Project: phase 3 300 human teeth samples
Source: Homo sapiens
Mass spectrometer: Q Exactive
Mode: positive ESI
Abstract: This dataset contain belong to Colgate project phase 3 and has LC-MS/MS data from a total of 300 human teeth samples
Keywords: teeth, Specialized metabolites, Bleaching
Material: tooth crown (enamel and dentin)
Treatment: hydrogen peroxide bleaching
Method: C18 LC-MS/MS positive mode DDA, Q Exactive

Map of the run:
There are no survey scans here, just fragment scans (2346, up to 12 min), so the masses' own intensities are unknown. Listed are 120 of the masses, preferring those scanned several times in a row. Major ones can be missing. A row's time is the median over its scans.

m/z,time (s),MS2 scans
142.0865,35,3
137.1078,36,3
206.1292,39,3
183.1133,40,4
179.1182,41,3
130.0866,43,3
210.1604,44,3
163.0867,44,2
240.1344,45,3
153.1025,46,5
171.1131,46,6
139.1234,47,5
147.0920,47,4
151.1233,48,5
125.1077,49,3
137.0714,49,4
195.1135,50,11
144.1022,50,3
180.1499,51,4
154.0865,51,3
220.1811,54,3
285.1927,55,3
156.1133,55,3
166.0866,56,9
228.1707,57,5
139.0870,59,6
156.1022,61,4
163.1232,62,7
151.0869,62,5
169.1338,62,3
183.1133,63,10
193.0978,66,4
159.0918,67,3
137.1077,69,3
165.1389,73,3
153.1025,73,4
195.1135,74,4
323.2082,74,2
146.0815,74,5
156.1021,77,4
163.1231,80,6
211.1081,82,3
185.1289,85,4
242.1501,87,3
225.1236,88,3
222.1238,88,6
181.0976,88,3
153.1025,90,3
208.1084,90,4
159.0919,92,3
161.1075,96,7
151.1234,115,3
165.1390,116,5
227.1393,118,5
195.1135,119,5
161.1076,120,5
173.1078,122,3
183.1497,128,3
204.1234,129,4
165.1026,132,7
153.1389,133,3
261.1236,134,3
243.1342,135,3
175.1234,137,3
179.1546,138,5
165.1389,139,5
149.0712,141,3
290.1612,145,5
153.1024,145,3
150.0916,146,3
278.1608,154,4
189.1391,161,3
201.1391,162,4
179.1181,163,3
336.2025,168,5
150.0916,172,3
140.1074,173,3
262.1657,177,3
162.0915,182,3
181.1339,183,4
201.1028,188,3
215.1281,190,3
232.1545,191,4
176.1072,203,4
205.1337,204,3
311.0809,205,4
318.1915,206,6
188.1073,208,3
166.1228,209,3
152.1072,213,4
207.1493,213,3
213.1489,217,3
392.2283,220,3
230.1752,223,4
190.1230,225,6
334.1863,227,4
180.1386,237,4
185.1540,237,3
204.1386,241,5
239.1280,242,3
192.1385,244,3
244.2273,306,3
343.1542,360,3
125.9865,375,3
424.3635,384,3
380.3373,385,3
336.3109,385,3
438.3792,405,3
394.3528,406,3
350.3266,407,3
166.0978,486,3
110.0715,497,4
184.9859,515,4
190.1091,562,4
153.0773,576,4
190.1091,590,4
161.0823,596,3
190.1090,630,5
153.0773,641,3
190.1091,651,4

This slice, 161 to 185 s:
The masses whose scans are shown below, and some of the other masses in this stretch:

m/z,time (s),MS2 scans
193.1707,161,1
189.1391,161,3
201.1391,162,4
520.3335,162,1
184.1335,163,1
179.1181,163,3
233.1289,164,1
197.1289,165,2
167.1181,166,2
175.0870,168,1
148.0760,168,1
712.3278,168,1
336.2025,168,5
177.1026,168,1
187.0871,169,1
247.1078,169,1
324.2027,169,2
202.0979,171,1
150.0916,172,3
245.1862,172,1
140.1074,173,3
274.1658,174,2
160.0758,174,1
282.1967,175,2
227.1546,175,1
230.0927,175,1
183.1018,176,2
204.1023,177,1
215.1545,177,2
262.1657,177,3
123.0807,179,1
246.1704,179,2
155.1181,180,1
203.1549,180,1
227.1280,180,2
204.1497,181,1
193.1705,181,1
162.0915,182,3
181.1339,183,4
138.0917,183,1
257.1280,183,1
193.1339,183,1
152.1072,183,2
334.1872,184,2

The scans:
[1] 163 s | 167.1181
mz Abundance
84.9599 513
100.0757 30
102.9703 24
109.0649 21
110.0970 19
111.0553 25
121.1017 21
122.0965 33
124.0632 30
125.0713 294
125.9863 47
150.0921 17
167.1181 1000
Composition C9H15N2O+; not identified further.

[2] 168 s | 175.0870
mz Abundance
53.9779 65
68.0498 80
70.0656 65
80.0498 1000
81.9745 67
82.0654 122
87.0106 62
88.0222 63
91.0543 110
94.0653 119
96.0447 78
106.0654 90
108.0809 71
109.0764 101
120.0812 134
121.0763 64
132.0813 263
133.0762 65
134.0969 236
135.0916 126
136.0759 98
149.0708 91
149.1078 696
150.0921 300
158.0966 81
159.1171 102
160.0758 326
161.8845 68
Best ion formula, uncertain: C10H11N2O+.
Peak assignments:
- 68.0498 C4H6N+
- 70.0656 C4H8N+
- 80.0498 C5H6N+ (loss of C5H5NO)
- 82.0654 C5H8N+ (loss of C5H3NO)
- 91.0543 C7H7+ (loss of C3H4N2O)
- 94.0653 C6H8N+ (loss of C4H3NO)
- 96.0447 C5H6NO+ (loss of C5H5N)
- 106.0654 C7H8N+ (loss of C3H3NO)
- 108.0809 C7H10N+ (loss of C3HNO)
- 109.0764 C6H9N2+ (loss of C4H2O)
- 120.0812 C8H10N+ (loss of C2HNO)
- 121.0763 C7H9N2+ (loss of C3H2O)
- 132.0813 C9H10N+ (loss of HNCO)
- 133.0762 C8H9N2+ (loss of C2H2O)
- 136.0759 C8H10NO+ (loss of C2HN)
- 149.0708 C8H9N2O+ (loss of C2H2)

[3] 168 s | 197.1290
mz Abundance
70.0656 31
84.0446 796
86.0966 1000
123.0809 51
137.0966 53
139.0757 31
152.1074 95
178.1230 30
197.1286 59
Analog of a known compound (C=CC=CC(=O)NCCCCCN); mass difference +13.9793, +O -H2. Ion C10H17N2O2+, neutral C10H16N2O2. The scaffold is a hypothesis.
Peak assignments:
- 84.0446 C4H6NO+
- 86.0966 C5H12N+
- 152.1074 C9H14NO+ (loss of CH3NO)
- 197.1286 precursor

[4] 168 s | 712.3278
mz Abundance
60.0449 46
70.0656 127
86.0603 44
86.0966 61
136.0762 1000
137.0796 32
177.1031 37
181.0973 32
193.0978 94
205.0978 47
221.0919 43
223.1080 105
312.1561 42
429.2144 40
Likely formula C34H45N7O10 ([M+H]+, ion C34H46N7O10+).
Chance of each structure for C34H45N7O10 [M+H]+:
- CC(C)CC(NC(=O)C1CCC(=O)N1)C(=O)NC(CO)C(=O)NC(Cc1ccc(O)cc1)C(=O)NCC(=O)NC(Cc1ccc(O)cc1)C(N)=O (in silico): 0.11
- CCC(C)C(NC(=O)C1CCC(=O)N1)C(=O)NC(CO)C(=O)NC(Cc1ccc(O)cc1)C(=O)NCC(=O)NC(Cc1ccc(O)cc1)C(N)=O (in silico): 0.03
- something else: 0.86
Peak assignments:
- 60.0449 C2H6NO+
- 70.0656 C4H8N+
- 86.0603 C4H8NO+
- 86.0966 C5H12N+
- 136.0762 C8H10NO+
- 193.0978 C10H13N2O2+
- 205.0978 C11H13N2O2+
- 221.0919 C11H13N2O3+
- 223.1080 C11H15N2O3+
- 312.1561 C14H22N3O5+
- 429.2144 C22H29N4O5+

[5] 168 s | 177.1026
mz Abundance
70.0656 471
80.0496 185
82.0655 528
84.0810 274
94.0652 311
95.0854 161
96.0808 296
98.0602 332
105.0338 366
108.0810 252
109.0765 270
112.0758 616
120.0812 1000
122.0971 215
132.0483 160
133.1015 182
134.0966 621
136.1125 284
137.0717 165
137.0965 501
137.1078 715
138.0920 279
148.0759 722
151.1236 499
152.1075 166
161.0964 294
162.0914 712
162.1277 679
Best ion formula, uncertain: C10H13N2O+.
Chance of each structure for C10H14N2O2 [M+H-H2O]+:
- O=C1C2CCCN2C(=O)C2CCCN12: 0.14
- something else: 0.86
Peak assignments:
- 70.0656 C4H8N+
- 80.0496 C5H6N+ (loss of C5H7NO)
- 82.0655 C5H8N+ (loss of C5H5NO)
- 84.0810 C5H10N+ (loss of C5H3NO)
- 94.0652 C6H8N+ (loss of C4H5NO)
- 95.0854 C7H11+ (loss of C3H2N2O)
- 96.0808 C6H10N+ (loss of C4H3NO)
- 98.0602 C5H8NO+ (loss of C5H5N)
- 105.0338 C7H5O+ (loss of C3H8N2)
- 108.0810 C7H10N+ (loss of C3H3NO)
- 109.0765 C6H9N2+ (loss of C4H4O)
- 112.0758 C6H10NO+ (loss of C4H3N)
- 120.0812 C8H10N+ (loss of C2H3NO)
- 122.0971 C8H12N+ (loss of C2HNO)
- 134.0966 C9H12N+ (loss of HNCO)
- 137.0717 C7H9N2O+ (loss of C3H4)
- 137.0965 C9H13O+ (loss of CN2)
- 138.0920 C8H12NO+ (loss of C2HN)
- 148.0759 C9H10NO+ (loss of CH3N)

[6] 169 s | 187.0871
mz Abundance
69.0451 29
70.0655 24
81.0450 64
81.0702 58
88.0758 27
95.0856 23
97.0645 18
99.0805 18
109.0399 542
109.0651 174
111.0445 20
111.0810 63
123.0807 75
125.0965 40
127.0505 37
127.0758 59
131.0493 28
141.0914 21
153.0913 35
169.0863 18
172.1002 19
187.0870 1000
Likely formula C11H10N2O ([M+H]+, ion C11H11N2O+).
Peak assignments:
- 69.0451 C3H5N2+
- 81.0450 C4H5N2+
- 109.0399 C5H5N2O+ (loss of C6H6)
- 109.0651 C7H9O+ (loss of C4H2N2)
- 131.0493 C9H7O+ (loss of C2H4N2)
- 187.0870 precursor

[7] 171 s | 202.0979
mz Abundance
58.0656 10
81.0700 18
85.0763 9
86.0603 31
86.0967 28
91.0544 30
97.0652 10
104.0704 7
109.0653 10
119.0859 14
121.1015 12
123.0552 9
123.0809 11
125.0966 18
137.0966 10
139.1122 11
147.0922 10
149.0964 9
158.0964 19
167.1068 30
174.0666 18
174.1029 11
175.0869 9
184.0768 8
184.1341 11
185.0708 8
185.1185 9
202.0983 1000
Neutral losses: NH3 to 185.0708, HCN to 175.0869, CO to 174.1029, C2H4 to 174.0666. Fragments with one fitting formula: 174.1029 C10H12N3+, 158.0964 C11H12N+, 149.0964 C10H13O+, 147.0922 C9H11N2+, 139.1122 C9H15O+, 137.0966 C9H13O+, 125.0966 C8H13O+, 123.0809 C8H11O+, 123.0552 C6H7N2O+, 121.1015 C9H13+, 119.0859 C9H11+, 109.0653 C7H9O+, 97.0652 C6H9O+, 91.0544 C7H7+, 86.0967 C5H12N+, 86.0603 C4H8NO+, 81.0700 C6H9+, 58.0656 C3H8N+. Commonly read as 91.0544 (benzyl or tropylium), 86.0967 (leucine or isoleucine immonium), though other structures fit.

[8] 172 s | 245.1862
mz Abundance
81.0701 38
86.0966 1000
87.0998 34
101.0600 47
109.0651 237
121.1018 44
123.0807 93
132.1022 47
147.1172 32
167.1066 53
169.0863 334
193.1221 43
[M+H]+ of C12H24N2O3; a weak lead is Leucylleucine, CC(C)CC(N)C(=O)NC(CC(C)C)C(=O)O or something close to it.
Peak assignments:
- 86.0966 C5H12N+
- 101.0600 C5H9O2+
- 109.0651 C7H9O+
- 121.1018 C9H13+
- 123.0807 C8H11O+
- 132.1022 C6H14NO2+
- 167.1066 C10H15O2+

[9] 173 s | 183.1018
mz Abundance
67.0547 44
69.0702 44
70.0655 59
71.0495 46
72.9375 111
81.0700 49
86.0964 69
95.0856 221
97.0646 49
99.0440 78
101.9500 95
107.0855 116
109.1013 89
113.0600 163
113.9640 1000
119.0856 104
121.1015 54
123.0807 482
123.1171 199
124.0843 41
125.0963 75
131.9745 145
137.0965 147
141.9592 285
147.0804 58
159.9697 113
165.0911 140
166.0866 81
Likely formula C10H14O3 ([M+H]+, ion C10H15O3+).

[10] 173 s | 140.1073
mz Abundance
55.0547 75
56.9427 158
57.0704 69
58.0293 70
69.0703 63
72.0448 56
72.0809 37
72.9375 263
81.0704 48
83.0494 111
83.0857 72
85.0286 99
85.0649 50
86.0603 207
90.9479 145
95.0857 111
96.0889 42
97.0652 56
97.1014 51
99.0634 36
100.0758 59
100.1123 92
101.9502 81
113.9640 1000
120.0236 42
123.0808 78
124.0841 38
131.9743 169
Best ion formula, uncertain: C8H14NO+. Much of the strong signal is not assigned to this ion.

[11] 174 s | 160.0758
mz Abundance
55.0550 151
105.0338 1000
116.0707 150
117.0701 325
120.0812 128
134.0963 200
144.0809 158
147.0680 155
Best ion formula, uncertain: C10H10NO+.
Peak assignments:
- 55.0550 C4H7+
- 105.0338 C7H5O+ (loss of C3H5N)
- 117.0701 C9H9+ (loss of HNCO)
- 147.0680 C9H9NO+•

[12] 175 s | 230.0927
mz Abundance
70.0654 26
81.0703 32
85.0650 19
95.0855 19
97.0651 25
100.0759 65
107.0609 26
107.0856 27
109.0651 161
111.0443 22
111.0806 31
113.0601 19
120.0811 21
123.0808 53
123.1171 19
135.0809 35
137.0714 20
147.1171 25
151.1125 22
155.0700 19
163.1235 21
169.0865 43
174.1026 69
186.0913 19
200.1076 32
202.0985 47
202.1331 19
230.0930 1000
Best ion formula, uncertain: C12H12N3O2+.
Peak assignments:
- 70.0654 C4H8N+
- 81.0703 C6H9+
- 97.0651 C6H9O+
- 107.0609 C6H7N2+
- 109.0651 C7H9O+
- 111.0443 C6H7O2+
- 113.0601 C6H9O2+
- 120.0811 C8H10N+
- 135.0809 C9H11O+ (loss of C3HN3O)
- 137.0714 C7H9N2O+ (loss of C5H3NO)
- 155.0700 C6H9N3O2+•
- 174.1026 C10H12N3+ (loss of C2O2)
- 202.0985 C11H12N3O+ (loss of CO)
- 230.0930 precursor

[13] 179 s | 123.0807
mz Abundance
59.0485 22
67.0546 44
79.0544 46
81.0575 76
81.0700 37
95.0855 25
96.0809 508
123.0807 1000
Likely formula C8H10O ([M+H]+, ion C8H11O+).

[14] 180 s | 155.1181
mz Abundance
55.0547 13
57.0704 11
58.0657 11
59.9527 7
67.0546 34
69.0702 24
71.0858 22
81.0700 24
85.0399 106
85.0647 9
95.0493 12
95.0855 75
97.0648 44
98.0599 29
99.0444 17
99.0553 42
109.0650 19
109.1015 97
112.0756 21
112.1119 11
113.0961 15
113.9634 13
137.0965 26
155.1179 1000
Likely formula C8H14N2O ([M+H]+, ion C8H15N2O+).
Chance of each structure for C8H14N2O [M+H]+:
- 4-pentyl-1,3-dihydroimidazol-2-one, CCCCCc1c[nH]c(=O)[nH]1: 0.13
- something else: 0.87
Peak assignments:
- 55.0547 C4H7+
- 57.0704 C4H9+ (loss of C4H6N2O)
- 58.0657 C3H8N+ (loss of C5H7NO)
- 67.0546 C5H7+ (loss of C3H8N2O)
- 69.0702 C5H9+ (loss of C3H6N2O)
- 71.0858 C5H11+ (loss of C3H4N2O)
- 81.0700 C6H9+ (loss of C2H6N2O)
- 85.0399 C3H5N2O+ (loss of C5H10)
- 85.0647 C5H9O+ (loss of C3H6N2)
- 95.0493 C6H7O+ (loss of C2H8N2)
- 95.0855 C7H11+ (loss of CH4N2O)
- 97.0648 C6H9O+ (loss of C2H6N2)
- 98.0599 C5H8NO+ (loss of C3H7N)
- 99.0553 C4H7N2O+ (loss of C4H8)
- 109.0650 C7H9O+ (loss of CH6N2)
- 112.0756 C6H10NO+ (loss of C2H5N)
- 112.1119 C7H14N+ (loss of HNCO)
- 113.0961 C7H13O+ (loss of CH2N2)
- 155.1179 precursor

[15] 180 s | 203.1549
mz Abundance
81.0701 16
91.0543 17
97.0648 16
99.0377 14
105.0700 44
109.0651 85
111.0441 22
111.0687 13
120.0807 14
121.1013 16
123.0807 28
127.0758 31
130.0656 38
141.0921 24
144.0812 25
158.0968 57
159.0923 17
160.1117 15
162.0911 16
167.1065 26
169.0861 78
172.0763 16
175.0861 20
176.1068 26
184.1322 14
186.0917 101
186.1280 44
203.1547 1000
Best ion formula, uncertain: C13H19N2+. This scan alone may not settle the call.

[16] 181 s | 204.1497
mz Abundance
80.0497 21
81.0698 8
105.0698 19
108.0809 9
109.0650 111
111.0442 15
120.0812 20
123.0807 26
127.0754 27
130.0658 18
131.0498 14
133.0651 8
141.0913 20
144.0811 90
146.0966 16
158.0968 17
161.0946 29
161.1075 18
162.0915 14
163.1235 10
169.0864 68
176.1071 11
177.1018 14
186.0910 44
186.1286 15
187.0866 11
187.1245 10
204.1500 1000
Fragments with one fitting formula: 163.1235 C10H15N2+, 161.1075 C10H13N2+, 158.0968 C11H12N+, 146.0966 C10H12N+, 144.0811 C10H10N+, 130.0658 C9H8N+, 120.0812 C8H10N+, 108.0809 C7H10N+, 105.0698 C8H9+, 81.0698 C6H9+, 80.0497 C5H6N+. Commonly read as 130.0658 (indole methylene), 120.0812 (phenylalanine immonium), though other structures fit.

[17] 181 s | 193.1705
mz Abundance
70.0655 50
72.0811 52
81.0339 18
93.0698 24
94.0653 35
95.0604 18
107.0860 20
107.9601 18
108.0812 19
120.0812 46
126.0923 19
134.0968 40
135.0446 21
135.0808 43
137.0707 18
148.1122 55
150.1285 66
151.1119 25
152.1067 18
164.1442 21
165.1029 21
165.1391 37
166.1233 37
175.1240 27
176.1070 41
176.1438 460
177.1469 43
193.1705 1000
Likely formula C12H20N2 ([M+H]+, ion C12H21N2+).
Peak assignments:
- 70.0655 C4H8N+
- 72.0811 C4H10N+
- 93.0698 C7H9+
- 94.0653 C6H8N+ (loss of C6H13N)
- 107.0860 C8H11+ (loss of C4H10N2)
- 108.0812 C7H10N+ (loss of C5H11N)
- 120.0812 C8H10N+ (loss of C4H11N)
- 134.0968 C9H12N+ (loss of C3H9N)
- 148.1122 C10H14N+ (loss of C2H7N)
- 150.1285 C10H16N+ (loss of C2H5N)
- 164.1442 C11H18N+ (loss of CH3N)
- 165.1391 C10H17N2+ (loss of C2H4)
- 176.1438 C12H18N+ (loss of NH3)
- 193.1705 precursor

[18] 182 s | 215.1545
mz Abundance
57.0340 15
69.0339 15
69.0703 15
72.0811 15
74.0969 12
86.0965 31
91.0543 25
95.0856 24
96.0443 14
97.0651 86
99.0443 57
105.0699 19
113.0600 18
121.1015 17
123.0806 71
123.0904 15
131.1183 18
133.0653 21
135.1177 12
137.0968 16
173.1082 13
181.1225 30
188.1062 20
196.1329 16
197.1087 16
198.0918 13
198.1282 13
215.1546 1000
Best ion formula, uncertain: C14H19N2+. This scan alone may not settle the call.

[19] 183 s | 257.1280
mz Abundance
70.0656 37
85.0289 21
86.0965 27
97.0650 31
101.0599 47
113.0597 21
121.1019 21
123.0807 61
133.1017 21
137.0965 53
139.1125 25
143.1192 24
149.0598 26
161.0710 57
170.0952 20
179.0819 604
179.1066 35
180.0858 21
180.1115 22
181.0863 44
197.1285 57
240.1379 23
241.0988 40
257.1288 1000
Best ion formula, uncertain: C15H17N2O2+.
Peak assignments:
- 70.0656 C4H8N+
- 86.0965 C5H12N+
- 97.0650 C6H9O+
- 101.0599 C5H9O2+
- 123.0807 C8H11O+
- 137.0965 C9H13O+
- 149.0598 C9H9O2+
- 161.0710 C9H9N2O+ (loss of C6H8O)
- 179.0819 C9H11N2O2+ (loss of C6H6)
- 179.1066 C11H15O2+ (loss of C4H2N2)
- 257.1288 precursor

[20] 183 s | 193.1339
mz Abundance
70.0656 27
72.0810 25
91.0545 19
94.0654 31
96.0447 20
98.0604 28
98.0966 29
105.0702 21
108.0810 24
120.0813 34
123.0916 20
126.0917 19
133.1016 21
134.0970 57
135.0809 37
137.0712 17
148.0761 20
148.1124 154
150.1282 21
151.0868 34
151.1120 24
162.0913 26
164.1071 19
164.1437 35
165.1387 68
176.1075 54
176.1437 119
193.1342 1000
Composition C11H17N2O+; not identified further. This scan alone may not settle the call.
Peak assignments:
- 70.0656 C4H8N+
- 72.0810 C4H10N+
- 91.0545 C7H7+
- 94.0654 C6H8N+ (loss of C5H9NO)
- 96.0447 C5H6NO+ (loss of C6H11N)
- 98.0604 C5H8NO+ (loss of C6H9N)
- 98.0966 C6H12N+ (loss of C5H5NO)
- 105.0702 C8H9+ (loss of C3H8N2O)
- 108.0810 C7H10N+ (loss of C4H7NO)
- 120.0813 C8H10N+ (loss of C3H7NO)
- 123.0916 C7H11N2+ (loss of C4H6O)
- 126.0917 C7H12NO+ (loss of C4H5N)
- 133.1016 C10H13+ (loss of CH4N2O)
- 134.0970 C9H12N+ (loss of C2H5NO)
- 135.0809 C9H11O+ (loss of C2H6N2)
- 137.0712 C7H9N2O+ (loss of C4H8)
- 148.0761 C9H10NO+ (loss of C2H7N)
- 148.1124 C10H14N+ (loss of CH3NO)
- 150.1282 C10H16N+ (loss of HNCO)
- 151.0868 C8H11N2O+ (loss of C3H6)
- 151.1120 C10H15O+ (loss of CH2N2)
- 162.0913 C10H12NO+ (loss of CH5N)
- 164.1071 C10H14NO+ (loss of CH3N)
- 165.1387 C10H17N2+ (loss of CO)
- 176.1075 C11H14NO+ (loss of NH3)
- 193.1342 precursor

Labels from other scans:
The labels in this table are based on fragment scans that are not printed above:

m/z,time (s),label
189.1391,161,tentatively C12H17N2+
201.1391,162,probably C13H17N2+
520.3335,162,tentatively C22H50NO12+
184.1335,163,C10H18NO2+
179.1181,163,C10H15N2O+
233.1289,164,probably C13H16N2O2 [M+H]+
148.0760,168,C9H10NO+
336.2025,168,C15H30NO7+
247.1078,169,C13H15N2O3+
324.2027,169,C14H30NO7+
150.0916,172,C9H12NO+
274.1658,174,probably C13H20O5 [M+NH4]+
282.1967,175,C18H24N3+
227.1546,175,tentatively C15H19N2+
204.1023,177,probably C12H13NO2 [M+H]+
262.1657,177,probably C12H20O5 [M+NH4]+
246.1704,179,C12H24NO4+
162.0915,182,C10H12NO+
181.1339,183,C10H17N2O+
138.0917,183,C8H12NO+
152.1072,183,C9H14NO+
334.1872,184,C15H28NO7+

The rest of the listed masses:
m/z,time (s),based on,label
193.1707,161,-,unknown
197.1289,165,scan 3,C10H17N2O2+
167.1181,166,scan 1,probably C9H15N2O+
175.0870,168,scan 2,tentatively C10H11N2O+
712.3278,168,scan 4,probably C34H45N7O10 [M+H]+
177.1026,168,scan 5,tentatively C10H13N2O+
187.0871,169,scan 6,probably C11H10N2O [M+H]+
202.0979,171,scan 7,unknown
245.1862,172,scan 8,"tentatively Leucylleucine or an isomer, C12H24N2O3 [M+H]+"
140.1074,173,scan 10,tentatively C8H14NO+ (the spectrum may be mixed)
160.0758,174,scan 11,tentatively C10H10NO+
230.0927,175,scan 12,tentatively C12H12N3O2+
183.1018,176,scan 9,probably C10H14O3 [M+H]+
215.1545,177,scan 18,tentatively C14H19N2+
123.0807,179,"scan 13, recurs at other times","probably C8H10O [M+H]+ (perhaps background, or a peak's tail)"
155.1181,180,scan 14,probably C8H14N2O [M+H]+
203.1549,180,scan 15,tentatively C13H19N2+
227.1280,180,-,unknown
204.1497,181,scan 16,unknown
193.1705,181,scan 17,probably C12H20N2 [M+H]+
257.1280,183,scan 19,tentatively C15H17N2O2+
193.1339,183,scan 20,probably C11H17N2O+